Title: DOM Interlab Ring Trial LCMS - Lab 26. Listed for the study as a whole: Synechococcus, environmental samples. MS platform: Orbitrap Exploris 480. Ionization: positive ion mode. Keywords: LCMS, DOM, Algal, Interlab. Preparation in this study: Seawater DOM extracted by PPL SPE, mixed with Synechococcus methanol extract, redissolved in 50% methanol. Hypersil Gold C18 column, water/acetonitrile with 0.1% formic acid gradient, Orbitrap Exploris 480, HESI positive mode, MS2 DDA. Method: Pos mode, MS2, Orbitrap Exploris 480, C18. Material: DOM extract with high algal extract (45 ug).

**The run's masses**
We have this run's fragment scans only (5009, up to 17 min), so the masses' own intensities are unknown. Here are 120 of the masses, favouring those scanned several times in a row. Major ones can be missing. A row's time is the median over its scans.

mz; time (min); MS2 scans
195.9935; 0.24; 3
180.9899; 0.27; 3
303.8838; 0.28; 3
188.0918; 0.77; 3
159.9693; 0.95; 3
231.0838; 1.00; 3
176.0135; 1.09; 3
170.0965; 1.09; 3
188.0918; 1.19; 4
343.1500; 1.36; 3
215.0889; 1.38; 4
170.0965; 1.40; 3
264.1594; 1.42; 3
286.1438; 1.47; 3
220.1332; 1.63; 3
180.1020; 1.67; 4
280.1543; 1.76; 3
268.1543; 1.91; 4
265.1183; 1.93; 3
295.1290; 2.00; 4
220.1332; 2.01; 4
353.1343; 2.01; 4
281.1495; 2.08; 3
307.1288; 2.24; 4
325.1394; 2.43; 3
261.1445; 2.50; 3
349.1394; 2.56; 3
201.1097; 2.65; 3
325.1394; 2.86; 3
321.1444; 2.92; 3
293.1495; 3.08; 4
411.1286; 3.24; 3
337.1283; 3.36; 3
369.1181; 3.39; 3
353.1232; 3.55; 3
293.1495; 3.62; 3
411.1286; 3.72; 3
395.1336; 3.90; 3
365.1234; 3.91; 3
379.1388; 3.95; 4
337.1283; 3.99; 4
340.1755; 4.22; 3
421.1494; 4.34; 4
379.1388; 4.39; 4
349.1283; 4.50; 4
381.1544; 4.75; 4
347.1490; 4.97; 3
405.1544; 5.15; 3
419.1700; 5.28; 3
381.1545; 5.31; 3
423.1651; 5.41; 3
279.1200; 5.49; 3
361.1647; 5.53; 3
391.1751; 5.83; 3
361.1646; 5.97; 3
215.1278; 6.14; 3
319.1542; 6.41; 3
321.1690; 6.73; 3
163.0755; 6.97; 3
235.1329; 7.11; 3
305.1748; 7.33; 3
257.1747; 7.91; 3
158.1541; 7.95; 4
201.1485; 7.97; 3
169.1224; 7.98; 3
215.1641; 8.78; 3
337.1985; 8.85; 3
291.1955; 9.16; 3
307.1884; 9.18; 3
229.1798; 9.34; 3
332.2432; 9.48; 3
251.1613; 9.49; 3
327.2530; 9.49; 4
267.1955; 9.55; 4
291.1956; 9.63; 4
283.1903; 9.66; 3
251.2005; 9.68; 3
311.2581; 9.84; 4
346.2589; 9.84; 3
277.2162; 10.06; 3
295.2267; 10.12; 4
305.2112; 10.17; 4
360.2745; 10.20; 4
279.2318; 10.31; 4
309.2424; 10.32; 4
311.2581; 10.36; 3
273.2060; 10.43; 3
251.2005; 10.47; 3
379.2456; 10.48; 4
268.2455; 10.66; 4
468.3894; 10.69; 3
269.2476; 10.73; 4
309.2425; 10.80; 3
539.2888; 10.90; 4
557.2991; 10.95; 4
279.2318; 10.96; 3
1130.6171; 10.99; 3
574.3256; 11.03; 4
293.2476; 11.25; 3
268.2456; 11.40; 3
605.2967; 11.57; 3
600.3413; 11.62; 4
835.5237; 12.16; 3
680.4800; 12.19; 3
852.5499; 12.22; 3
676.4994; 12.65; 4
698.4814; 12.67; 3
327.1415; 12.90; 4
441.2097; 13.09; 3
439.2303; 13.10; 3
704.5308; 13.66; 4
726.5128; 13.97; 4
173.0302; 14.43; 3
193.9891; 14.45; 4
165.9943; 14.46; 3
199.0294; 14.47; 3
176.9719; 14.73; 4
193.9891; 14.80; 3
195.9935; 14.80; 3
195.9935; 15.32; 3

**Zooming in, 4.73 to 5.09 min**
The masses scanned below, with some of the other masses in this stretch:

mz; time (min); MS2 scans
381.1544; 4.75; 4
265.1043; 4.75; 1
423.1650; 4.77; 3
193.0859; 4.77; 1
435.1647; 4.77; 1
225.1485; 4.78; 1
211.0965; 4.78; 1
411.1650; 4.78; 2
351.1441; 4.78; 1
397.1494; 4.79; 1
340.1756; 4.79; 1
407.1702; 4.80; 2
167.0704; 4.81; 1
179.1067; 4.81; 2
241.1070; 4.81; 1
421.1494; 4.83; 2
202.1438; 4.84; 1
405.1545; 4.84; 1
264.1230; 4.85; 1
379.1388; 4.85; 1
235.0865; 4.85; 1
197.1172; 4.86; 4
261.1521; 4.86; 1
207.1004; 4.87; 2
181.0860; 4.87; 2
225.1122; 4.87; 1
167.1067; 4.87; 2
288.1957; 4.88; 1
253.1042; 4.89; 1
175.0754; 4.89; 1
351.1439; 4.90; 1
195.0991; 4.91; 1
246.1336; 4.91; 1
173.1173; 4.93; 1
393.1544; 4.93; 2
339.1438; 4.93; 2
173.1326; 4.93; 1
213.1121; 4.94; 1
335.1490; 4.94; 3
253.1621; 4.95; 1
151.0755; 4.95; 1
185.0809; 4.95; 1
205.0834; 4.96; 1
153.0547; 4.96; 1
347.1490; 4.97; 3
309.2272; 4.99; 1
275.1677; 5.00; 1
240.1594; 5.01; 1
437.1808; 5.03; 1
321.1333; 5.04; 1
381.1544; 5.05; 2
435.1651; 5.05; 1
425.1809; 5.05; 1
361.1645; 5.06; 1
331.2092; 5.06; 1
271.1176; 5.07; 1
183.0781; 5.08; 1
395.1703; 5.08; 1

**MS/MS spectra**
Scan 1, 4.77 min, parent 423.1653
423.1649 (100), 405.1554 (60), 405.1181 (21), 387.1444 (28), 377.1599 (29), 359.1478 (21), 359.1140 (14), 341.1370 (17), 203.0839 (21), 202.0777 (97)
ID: Likely formula C21H26O9 ([M+H]+, ion C21H27O9+). (p = 0.73).
Fragment ions: 423.1649: precursor | 405.1554: C21H25O8+ loss of H2O | 387.1444: C21H23O7+ loss of 2 H2O | 377.1599: C20H25O7+ loss of CH2O2

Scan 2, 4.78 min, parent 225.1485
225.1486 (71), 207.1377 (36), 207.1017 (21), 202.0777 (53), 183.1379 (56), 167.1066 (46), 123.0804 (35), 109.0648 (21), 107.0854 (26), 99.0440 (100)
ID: Likely formula C13H20O3 ([M+H]+, ion C13H21O3+). (p = 0.81).
Fragment ions: 225.1486: precursor | 207.1377: C13H19O2+ loss of H2O | 183.1379: C11H19O2+ loss of C2H2O | 167.1066: C10H15O2+ loss of C3H6O | 109.0648: C7H9O+ | 107.0854: C8H11+ | 99.0440: C5H7O2+

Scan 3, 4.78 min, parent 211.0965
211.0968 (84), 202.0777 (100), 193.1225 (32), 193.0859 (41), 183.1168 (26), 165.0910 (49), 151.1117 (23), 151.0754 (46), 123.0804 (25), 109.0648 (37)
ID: Ion formula C11H15O4+; adduct and structure open. (p = 1.00).
Fragment ions: 211.0968: precursor | 193.0859: C11H13O3+ loss of H2O | 165.0910: C10H13O2+ loss of CH2O2 | 151.0754: C9H11O2+ loss of C2H4O2 | 109.0648: C7H9O+

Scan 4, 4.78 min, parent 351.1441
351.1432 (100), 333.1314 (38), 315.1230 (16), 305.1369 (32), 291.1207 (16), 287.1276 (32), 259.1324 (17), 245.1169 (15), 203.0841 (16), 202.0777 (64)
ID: Likely formula C18H22O7 ([M+H]+, ion C18H23O7+). (p = 0.83).
Fragment ions: 351.1432: precursor | 315.1230: C18H19O5+ loss of 2 H2O | 287.1276: C17H19O4+ loss of CH2O2 + H2O | 259.1324: C16H19O3+ loss of C2H4O4 | 245.1169: C15H17O3+

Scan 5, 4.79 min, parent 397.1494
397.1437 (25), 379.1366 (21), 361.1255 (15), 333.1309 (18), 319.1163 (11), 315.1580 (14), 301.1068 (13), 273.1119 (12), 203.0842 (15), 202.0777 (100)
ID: Ion formula C19H25O9+; adduct and structure open. (p = 0.97).
Fragment ions: 301.1068: C17H17O5+ | 273.1119: C16H17O4+

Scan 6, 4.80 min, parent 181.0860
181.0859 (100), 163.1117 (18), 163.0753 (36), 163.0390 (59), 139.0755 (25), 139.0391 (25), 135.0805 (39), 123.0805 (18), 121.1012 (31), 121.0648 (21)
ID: Ion formula C10H13O3+; adduct and structure open. (p = 1.00).
Fragment ions: 181.0859: precursor | 163.0753: C10H11O2+ loss of H2O | 139.0755: C8H11O2+ loss of C2H2O | 139.0391: C7H7O3+ loss of C3H6 | 135.0805: C9H11O+ loss of CH2O2 | 121.0648: C8H9O+ loss of C2H4O2

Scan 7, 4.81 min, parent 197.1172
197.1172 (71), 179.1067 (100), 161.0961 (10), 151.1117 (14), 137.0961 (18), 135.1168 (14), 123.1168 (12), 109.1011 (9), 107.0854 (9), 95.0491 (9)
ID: Ion formula C11H17O3+; adduct and structure open. (p = 1.00). Likely class: Benzofurans.
Fragment ions: 197.1172: precursor | 179.1067: C11H15O2+ loss of H2O | 161.0961: C11H13O+ loss of 2 H2O | 151.1117: C10H15O+ loss of CH2O2 | 137.0961: C9H13O+ loss of C2H4O2 | 135.1168: C10H15+ loss of CH2O3 | 123.1168: C9H15+ loss of C2H2O3 | 109.1011: C8H13+ loss of C3H4O3 | 107.0854: C8H11+ loss of C3H6O3 | 95.0491: C6H7O+

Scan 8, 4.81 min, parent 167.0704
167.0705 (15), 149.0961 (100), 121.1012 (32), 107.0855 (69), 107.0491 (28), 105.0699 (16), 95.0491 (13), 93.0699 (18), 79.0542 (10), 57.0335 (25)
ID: Likely formula C9H10O3 ([M+H]+, ion C9H11O3+). (p = 0.72).
Fragment ions: 167.0705: precursor | 107.0491: C7H7O+ loss of C2H4O2 | 105.0699: C8H9+ loss of CH2O3 | 95.0491: C6H7O+ loss of C3H4O2 | 93.0699: C7H9+ loss of C2H2O3 | 79.0542: C6H7+ loss of C3H4O3 | 57.0335: C3H5O+

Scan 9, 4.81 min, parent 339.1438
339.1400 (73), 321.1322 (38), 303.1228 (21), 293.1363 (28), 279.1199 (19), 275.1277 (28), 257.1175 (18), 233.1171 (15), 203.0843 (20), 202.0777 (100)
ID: Mass differences fit H2O to 321.1322, 2 H2O to 303.1228, CH2O2 + H2O to 275.1277.

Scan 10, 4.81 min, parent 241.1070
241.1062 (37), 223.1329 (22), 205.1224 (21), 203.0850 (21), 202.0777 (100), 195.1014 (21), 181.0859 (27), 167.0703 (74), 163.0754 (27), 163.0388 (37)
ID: Ion formula C12H17O5+; adduct and structure open. (p = 0.96).
Fragment ions: 241.1062: precursor | 195.1014: C11H15O3+ loss of CH2O2 | 181.0859: C10H13O3+ loss of C2H4O2 | 167.0703: C9H11O3+ loss of C3H6O2 | 163.0754: C10H11O2+ loss of C2H6O3 | 163.0388: C9H7O3+

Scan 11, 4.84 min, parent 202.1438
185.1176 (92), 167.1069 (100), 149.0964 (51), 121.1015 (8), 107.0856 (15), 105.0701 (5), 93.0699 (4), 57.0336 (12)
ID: Likely formula C10H16O3 ([M+NH4]+, ion C10H20NO3+). (p = 0.96). Likely class: Lactones.
Fragment ions: 185.1176: C10H17O3+ loss of NH3 | 167.1069: C10H15O2+ loss of H2O + NH3 | 149.0964: C10H13O+ loss of 2 H2O + NH3 | 107.0856: C8H11+ | 105.0701: C8H9+ | 93.0699: C7H9+ | 57.0336: C3H5O+
Candidates for C10H16O3 [M+NH4]+, with the chance of each: CC(=O)CCCCC1CCC(=O)O1 (in silico) (17%) | CC(=O)CCC1CC(=O)OC1(C)C (3%) | 6,6-dimethyl-5-(2-oxopropyl)oxan-2-one, CC(=O)CC1CCC(=O)OC1(C)C (3%) | none of these (77%)

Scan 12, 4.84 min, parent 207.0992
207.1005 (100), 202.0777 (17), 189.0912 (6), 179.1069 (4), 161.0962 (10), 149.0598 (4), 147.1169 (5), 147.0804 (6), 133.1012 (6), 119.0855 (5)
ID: Best ion formula, uncertain: C10H16NaO3+.

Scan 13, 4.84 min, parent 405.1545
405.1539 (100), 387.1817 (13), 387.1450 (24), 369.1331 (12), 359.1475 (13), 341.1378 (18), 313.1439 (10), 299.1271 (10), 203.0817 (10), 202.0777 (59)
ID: Appears at about the same time as scan 1, and the two masses fit one molecule, C21H26O9, as [M+H]+ there and [M+H-H2O]+ here. That would make the ion C21H25O8+.
Fragment ions: 405.1539: precursor | 369.1331: C21H21O6+ loss of 2 H2O | 341.1378: C20H21O5+ loss of CH2O2 + H2O | 313.1439: C19H21O4+ loss of C2H4O4 | 299.1271: C18H19O4+

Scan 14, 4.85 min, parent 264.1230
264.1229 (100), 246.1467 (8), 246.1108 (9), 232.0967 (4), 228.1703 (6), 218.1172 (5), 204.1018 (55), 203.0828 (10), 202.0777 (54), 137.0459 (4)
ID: Best ion formula, uncertain: C14H18NO4+. This spectrum alone may not be enough to confirm it.

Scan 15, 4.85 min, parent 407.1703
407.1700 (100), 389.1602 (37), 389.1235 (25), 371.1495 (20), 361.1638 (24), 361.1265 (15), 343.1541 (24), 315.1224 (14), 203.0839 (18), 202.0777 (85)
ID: Likely formula C21H26O8 ([M+H]+, ion C21H27O8+). (p = 0.87).
Fragment ions: 407.1700: precursor | 389.1602: C21H25O7+ loss of H2O | 371.1495: C21H23O6+ loss of 2 H2O | 361.1638: C20H25O6+ loss of CH2O2 | 343.1541: C20H23O5+ loss of CH2O2 + H2O | 315.1224: C18H19O5+ loss of C3H8O3

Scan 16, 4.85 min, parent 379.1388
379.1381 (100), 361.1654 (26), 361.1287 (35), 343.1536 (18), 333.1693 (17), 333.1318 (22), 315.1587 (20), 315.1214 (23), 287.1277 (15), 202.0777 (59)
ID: Likely formula C19H22O8 ([M+H]+, ion C19H23O8+). (p = 0.82).
Fragment ions: 379.1381: precursor | 361.1287: C19H21O7+ loss of H2O | 287.1277: C17H19O4+ loss of C2H4O4

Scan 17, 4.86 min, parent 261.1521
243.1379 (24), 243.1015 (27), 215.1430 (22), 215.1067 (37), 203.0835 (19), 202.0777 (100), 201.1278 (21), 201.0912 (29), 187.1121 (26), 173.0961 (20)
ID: Reads as calcium adduct ion (CaC15H25O+). (p = 0.63)

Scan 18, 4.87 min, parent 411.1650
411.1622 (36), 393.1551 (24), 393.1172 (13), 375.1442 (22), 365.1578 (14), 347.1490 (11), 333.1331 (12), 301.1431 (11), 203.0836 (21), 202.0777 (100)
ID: Likely formula C20H26O9 ([M+H]+, ion C20H27O9+). (p = 0.84).
Fragment ions: 411.1622: precursor | 393.1551: C20H25O8+ loss of H2O | 375.1442: C20H23O7+ loss of 2 H2O | 347.1490: C19H23O6+ loss of CH2O2 + H2O | 333.1331: C18H21O6+ loss of C2H6O3 | 301.1431: C18H21O4+

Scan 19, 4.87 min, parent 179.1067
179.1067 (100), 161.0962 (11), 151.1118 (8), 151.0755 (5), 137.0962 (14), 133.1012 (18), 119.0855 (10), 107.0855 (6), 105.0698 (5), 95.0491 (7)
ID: Ion formula C11H15O2+; adduct and structure open. (p = 1.00).
Fragment ions: 179.1067: precursor | 161.0962: C11H13O+ loss of H2O | 151.1118: C10H15O+ loss of CO | 151.0755: C9H11O2+ loss of C2H4 | 137.0962: C9H13O+ loss of C2H2O | 133.1012: C10H13+ loss of CH2O2 | 119.0855: C9H11+ loss of C2H4O2 | 107.0855: C8H11+ loss of C3H4O2 | 105.0698: C8H9+ loss of C3H6O2 | 95.0491: C6H7O+ loss of C5H8O

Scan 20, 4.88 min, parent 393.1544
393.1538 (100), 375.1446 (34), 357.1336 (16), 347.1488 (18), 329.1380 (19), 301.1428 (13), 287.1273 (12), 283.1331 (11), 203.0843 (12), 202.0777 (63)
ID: Ion formula C20H25O8+; adduct and structure open. (p = 1.00).
Fragment ions: 393.1538: precursor | 375.1446: C20H23O7+ loss of H2O | 357.1336: C20H21O6+ loss of 2 H2O | 347.1488: C19H23O6+ loss of CH2O2 | 329.1380: C19H21O5+ loss of CH2O2 + H2O | 301.1428: C18H21O4+ loss of C2H4O4 | 287.1273: C17H19O4+ | 283.1331: C18H19O3+

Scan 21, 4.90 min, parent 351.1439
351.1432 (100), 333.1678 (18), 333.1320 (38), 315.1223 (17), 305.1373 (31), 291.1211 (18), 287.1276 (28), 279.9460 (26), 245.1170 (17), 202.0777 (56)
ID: Likely formula C18H22O7 ([M+H]+, ion C18H23O7+). (p = 0.94).
Fragment ions: 351.1432: precursor | 315.1223: C18H19O5+ loss of 2 H2O | 287.1276: C17H19O4+ loss of CH2O2 + H2O | 245.1170: C15H17O3+

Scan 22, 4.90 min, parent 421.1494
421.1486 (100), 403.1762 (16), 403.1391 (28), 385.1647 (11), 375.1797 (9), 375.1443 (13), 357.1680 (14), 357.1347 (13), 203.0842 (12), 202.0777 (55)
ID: Likely formula C21H24O9 ([M+H]+, ion C21H25O9+). (p = 0.81).
Fragment ions: 421.1486: precursor | 403.1391: C21H23O8+ loss of H2O | 375.1443: C20H23O7+ loss of CH2O2

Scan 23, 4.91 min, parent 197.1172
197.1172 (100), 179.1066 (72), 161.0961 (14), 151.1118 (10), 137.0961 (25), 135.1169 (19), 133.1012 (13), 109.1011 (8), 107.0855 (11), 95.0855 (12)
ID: Ion formula C11H17O3+; adduct and structure open. (p = 1.00). Likely class: Benzofurans.
Fragment ions: 197.1172: precursor | 179.1066: C11H15O2+ loss of H2O | 161.0961: C11H13O+ loss of 2 H2O | 151.1118: C10H15O+ loss of CH2O2 | 137.0961: C9H13O+ loss of C2H4O2 | 135.1169: C10H15+ loss of CH2O3 | 133.1012: C10H13+ loss of CH2O2 + H2O | 109.1011: C8H13+ loss of C3H4O3 | 107.0855: C8H11+ loss of C3H6O3 | 95.0855: C7H11+

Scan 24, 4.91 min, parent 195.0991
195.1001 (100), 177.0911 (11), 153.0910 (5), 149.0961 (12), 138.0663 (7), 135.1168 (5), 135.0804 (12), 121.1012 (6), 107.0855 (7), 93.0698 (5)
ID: Best ion formula, uncertain: C9H16NaO3+.

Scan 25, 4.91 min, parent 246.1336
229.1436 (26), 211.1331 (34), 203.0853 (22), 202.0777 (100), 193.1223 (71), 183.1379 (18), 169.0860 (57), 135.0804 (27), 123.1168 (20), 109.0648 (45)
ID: Likely formula C11H16O5 ([M+NH4]+, ion C11H20NO5+).

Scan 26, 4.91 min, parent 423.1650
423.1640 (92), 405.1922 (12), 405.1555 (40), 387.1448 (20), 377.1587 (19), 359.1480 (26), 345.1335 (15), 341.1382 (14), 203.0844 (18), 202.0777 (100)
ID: Likely formula C21H26O9 ([M+H]+, ion C21H27O9+). (p = 0.74).
Fragment ions: 423.1640: precursor | 405.1555: C21H25O8+ loss of H2O | 387.1448: C21H23O7+ loss of 2 H2O | 377.1587: C20H25O7+ loss of CH2O2 | 359.1480: C20H23O6+ loss of CH2O2 + H2O | 345.1335: C19H21O6+ loss of C2H6O3 | 341.1382: C20H21O5+

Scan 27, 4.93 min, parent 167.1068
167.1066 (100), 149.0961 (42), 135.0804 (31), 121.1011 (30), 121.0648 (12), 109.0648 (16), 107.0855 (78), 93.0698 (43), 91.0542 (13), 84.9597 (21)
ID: Ion formula C10H15O2+; adduct and structure open. (p = 1.00).
Fragment ions: 167.1066: precursor | 149.0961: C10H13O+ loss of H2O | 135.0804: C9H11O+ loss of CH4O | 121.0648: C8H9O+ loss of C2H6O | 109.0648: C7H9O+ loss of C3H6O | 107.0855: C8H11+ loss of C2H4O2 | 93.0698: C7H9+ loss of C3H6O2 | 91.0542: C7H7+ loss of C3H8O2

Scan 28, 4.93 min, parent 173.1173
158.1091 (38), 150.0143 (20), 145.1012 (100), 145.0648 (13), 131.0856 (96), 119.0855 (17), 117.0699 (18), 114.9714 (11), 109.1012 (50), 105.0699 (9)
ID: Ion formula C9H17O3+; adduct and structure open. This scan alone may not settle the call.

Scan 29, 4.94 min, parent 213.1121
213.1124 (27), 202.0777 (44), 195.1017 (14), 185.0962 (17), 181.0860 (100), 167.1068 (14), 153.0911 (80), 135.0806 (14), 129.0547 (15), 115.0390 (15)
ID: Ion formula C11H17O4+; adduct and structure open. (p = 1.00).
Fragment ions: 213.1124: precursor | 195.1017: C11H15O3+ loss of H2O | 181.0860: C10H13O3+ loss of CH4O | 167.1068: C10H15O2+ loss of CH2O2 | 153.0911: C9H13O2+ loss of C2H4O2 | 135.0806: C9H11O+ loss of C2H6O3 | 129.0547: C6H9O3+ loss of C5H8O | 115.0390: C5H7O3+ loss of C6H10O

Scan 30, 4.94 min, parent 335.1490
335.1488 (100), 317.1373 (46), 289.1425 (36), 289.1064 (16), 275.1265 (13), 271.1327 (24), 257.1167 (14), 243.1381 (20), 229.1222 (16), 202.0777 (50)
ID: Ion formula C18H23O6+; adduct and structure open. (p = 0.99).
Fragment ions: 335.1488: precursor | 289.1425: C17H21O4+ loss of CH2O2 | 289.1064: C16H17O5+ loss of C2H6O | 271.1327: C17H19O3+ loss of CH2O2 + H2O | 257.1167: C16H17O3+ loss of C2H6O3 | 243.1381: C16H19O2+ loss of C2H4O4 | 229.1222: C15H17O2+

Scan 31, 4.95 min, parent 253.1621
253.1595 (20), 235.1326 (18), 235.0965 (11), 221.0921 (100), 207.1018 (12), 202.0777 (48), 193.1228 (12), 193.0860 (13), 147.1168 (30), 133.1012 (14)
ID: Low-mass fragments fit 147.1168 C11H15+, 133.1012 C10H13+.

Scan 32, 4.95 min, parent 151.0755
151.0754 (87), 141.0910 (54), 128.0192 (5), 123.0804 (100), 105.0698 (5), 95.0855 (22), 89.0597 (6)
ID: Ion formula C9H11O2+; adduct and structure open. (p = 1.00).
Fragment ions: 151.0754: precursor | 105.0698: C8H9+ loss of CH2O2 | 95.0855: C7H11+ loss of C2O2

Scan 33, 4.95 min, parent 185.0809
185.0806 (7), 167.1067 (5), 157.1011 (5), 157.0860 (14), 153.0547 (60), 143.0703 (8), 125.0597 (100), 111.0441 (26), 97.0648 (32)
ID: Ion formula C9H13O4+; adduct and structure open. (p = 1.00).
Fragment ions: 185.0806: precursor | 157.0860: C8H13O3+ loss of CO | 153.0547: C8H9O3+ loss of CH4O | 143.0703: C7H11O3+ loss of C2H2O | 125.0597: C7H9O2+ loss of C2H4O2 | 111.0441: C6H7O2+ loss of C3H6O2 | 97.0648: C6H9O+ loss of C3H4O3

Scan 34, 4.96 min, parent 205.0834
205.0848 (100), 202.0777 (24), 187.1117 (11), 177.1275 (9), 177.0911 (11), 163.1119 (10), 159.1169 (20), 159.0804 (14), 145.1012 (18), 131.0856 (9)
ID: Best ion formula, uncertain: C10H14NaO3+.

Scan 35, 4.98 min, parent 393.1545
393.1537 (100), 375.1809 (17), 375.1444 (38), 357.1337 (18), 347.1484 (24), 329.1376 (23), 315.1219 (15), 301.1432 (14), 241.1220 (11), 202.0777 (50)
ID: Likely formula C20H24O8 ([M+H]+, ion C20H25O8+). (p = 0.83).
Fragment ions: 393.1537: precursor | 375.1444: C20H23O7+ loss of H2O | 357.1337: C20H21O6+ loss of 2 H2O | 347.1484: C19H23O6+ loss of CH2O2 | 329.1376: C19H21O5+ loss of CH2O2 + H2O | 315.1219: C18H19O5+ loss of C2H6O3 | 301.1432: C18H21O4+ loss of C2H4O4 | 241.1220: C16H17O2+

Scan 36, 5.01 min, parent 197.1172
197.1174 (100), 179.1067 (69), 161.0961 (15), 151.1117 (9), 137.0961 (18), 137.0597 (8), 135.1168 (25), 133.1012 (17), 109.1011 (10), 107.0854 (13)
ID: [M+H]+ of C11H16O3; best candidate, uncertain: Loliolide, CC1(C)CC(O)CC2(C)OC(=O)C=C12. (p = 0.63). Likely class: Benzofurans.
Fragment ions: 197.1174: precursor | 179.1067: C11H15O2+ loss of H2O | 161.0961: C11H13O+ loss of 2 H2O | 151.1117: C10H15O+ loss of CH2O2 | 137.0961: C9H13O+ loss of C2H4O2 | 137.0597: C8H9O2+ loss of C3H8O | 135.1168: C10H15+ loss of CH2O3 | 133.1012: C10H13+ loss of CH2O2 + H2O | 109.1011: C8H13+ loss of C3H4O3 | 107.0854: C8H11+ loss of C3H6O3
Candidates for C11H16O3 [M+H]+, with the chance of each: Loliolide, CC1(C)CC(O)CC2(C)OC(=O)C=C12 (63%) | none of these (37%)

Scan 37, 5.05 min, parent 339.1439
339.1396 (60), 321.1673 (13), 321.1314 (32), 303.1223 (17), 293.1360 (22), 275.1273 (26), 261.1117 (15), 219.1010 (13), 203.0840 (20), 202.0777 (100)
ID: Mass differences fit 2 H2O to 303.1223, CH2O2 + H2O to 275.1273.

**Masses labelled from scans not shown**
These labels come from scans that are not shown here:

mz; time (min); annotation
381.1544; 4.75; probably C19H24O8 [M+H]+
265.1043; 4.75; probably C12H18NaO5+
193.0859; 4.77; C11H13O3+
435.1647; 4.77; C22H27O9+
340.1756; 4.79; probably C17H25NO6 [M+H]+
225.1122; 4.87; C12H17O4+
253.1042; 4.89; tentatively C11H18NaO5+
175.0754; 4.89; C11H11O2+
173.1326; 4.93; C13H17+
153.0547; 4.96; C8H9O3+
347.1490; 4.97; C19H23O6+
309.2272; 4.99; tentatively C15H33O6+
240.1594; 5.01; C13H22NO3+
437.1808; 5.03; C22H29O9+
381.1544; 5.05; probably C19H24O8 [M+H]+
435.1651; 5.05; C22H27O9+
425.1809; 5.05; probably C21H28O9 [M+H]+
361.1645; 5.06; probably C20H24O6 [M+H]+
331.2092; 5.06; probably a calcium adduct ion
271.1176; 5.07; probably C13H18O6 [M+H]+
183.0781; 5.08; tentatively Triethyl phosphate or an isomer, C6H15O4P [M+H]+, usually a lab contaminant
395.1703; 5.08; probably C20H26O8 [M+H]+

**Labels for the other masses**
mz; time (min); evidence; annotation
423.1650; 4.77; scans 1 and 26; probably C21H26O9 [M+H]+
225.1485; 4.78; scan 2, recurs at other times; probably C13H20O3 [M+H]+ (perhaps background, or a peak's tail)
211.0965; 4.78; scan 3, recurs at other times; C11H15O4+ (perhaps background, or a peak's tail)
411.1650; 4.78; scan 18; probably C20H26O9 [M+H]+
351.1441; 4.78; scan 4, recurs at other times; probably C18H22O7 [M+H]+ (perhaps background, or a peak's tail)
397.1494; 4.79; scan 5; C19H25O9+
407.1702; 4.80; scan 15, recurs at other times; probably C21H26O8 [M+H]+ (perhaps background, or a peak's tail)
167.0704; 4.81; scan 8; probably C9H10O3 [M+H]+
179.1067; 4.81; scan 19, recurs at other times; C11H15O2+ (perhaps background, or a peak's tail)
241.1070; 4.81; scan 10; C12H17O5+
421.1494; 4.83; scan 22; probably C21H24O9 [M+H]+
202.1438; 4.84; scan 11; probably C10H16O3 [M+NH4]+
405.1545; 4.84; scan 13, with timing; probably [M+H-H2O]+ of the molecule that gives 423.1650 (C21H26O9)
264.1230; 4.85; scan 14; tentatively C14H18NO4+
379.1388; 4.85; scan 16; probably C19H22O8 [M+H]+
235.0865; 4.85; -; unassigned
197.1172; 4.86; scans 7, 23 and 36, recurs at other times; tentatively Loliolide, C11H16O3 [M+H]+ (perhaps background, or a peak's tail)
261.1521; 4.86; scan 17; probably a calcium adduct ion
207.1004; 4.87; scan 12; tentatively C10H16NaO3+
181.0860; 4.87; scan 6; C10H13O3+
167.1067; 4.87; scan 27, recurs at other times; C10H15O2+ (perhaps background, or a peak's tail)
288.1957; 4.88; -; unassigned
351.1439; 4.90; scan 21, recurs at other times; probably C18H22O7 [M+H]+ (perhaps background, or a peak's tail)
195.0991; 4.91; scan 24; tentatively C9H16NaO3+
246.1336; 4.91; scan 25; probably C11H16O5 [M+NH4]+
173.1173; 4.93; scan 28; probably C9H17O3+
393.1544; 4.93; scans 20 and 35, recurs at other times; probably C20H24O8 [M+H]+ (perhaps background, or a peak's tail)
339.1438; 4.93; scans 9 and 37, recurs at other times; unassigned (perhaps background, or a peak's tail)
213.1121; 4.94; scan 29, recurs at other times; C11H17O4+ (perhaps background, or a peak's tail)
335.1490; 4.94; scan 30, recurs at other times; C18H23O6+ (perhaps background, or a peak's tail)
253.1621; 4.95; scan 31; unassigned
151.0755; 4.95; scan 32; C9H11O2+
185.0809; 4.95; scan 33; C9H13O4+
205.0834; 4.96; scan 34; tentatively C10H14NaO3+
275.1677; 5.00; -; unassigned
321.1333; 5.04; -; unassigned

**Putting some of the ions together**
- At 4.77 min, 2 masses probably come from one molecule, C21H26O9: 423.1650 [M+H]+ and 405.1545 [M+H-H2O]+.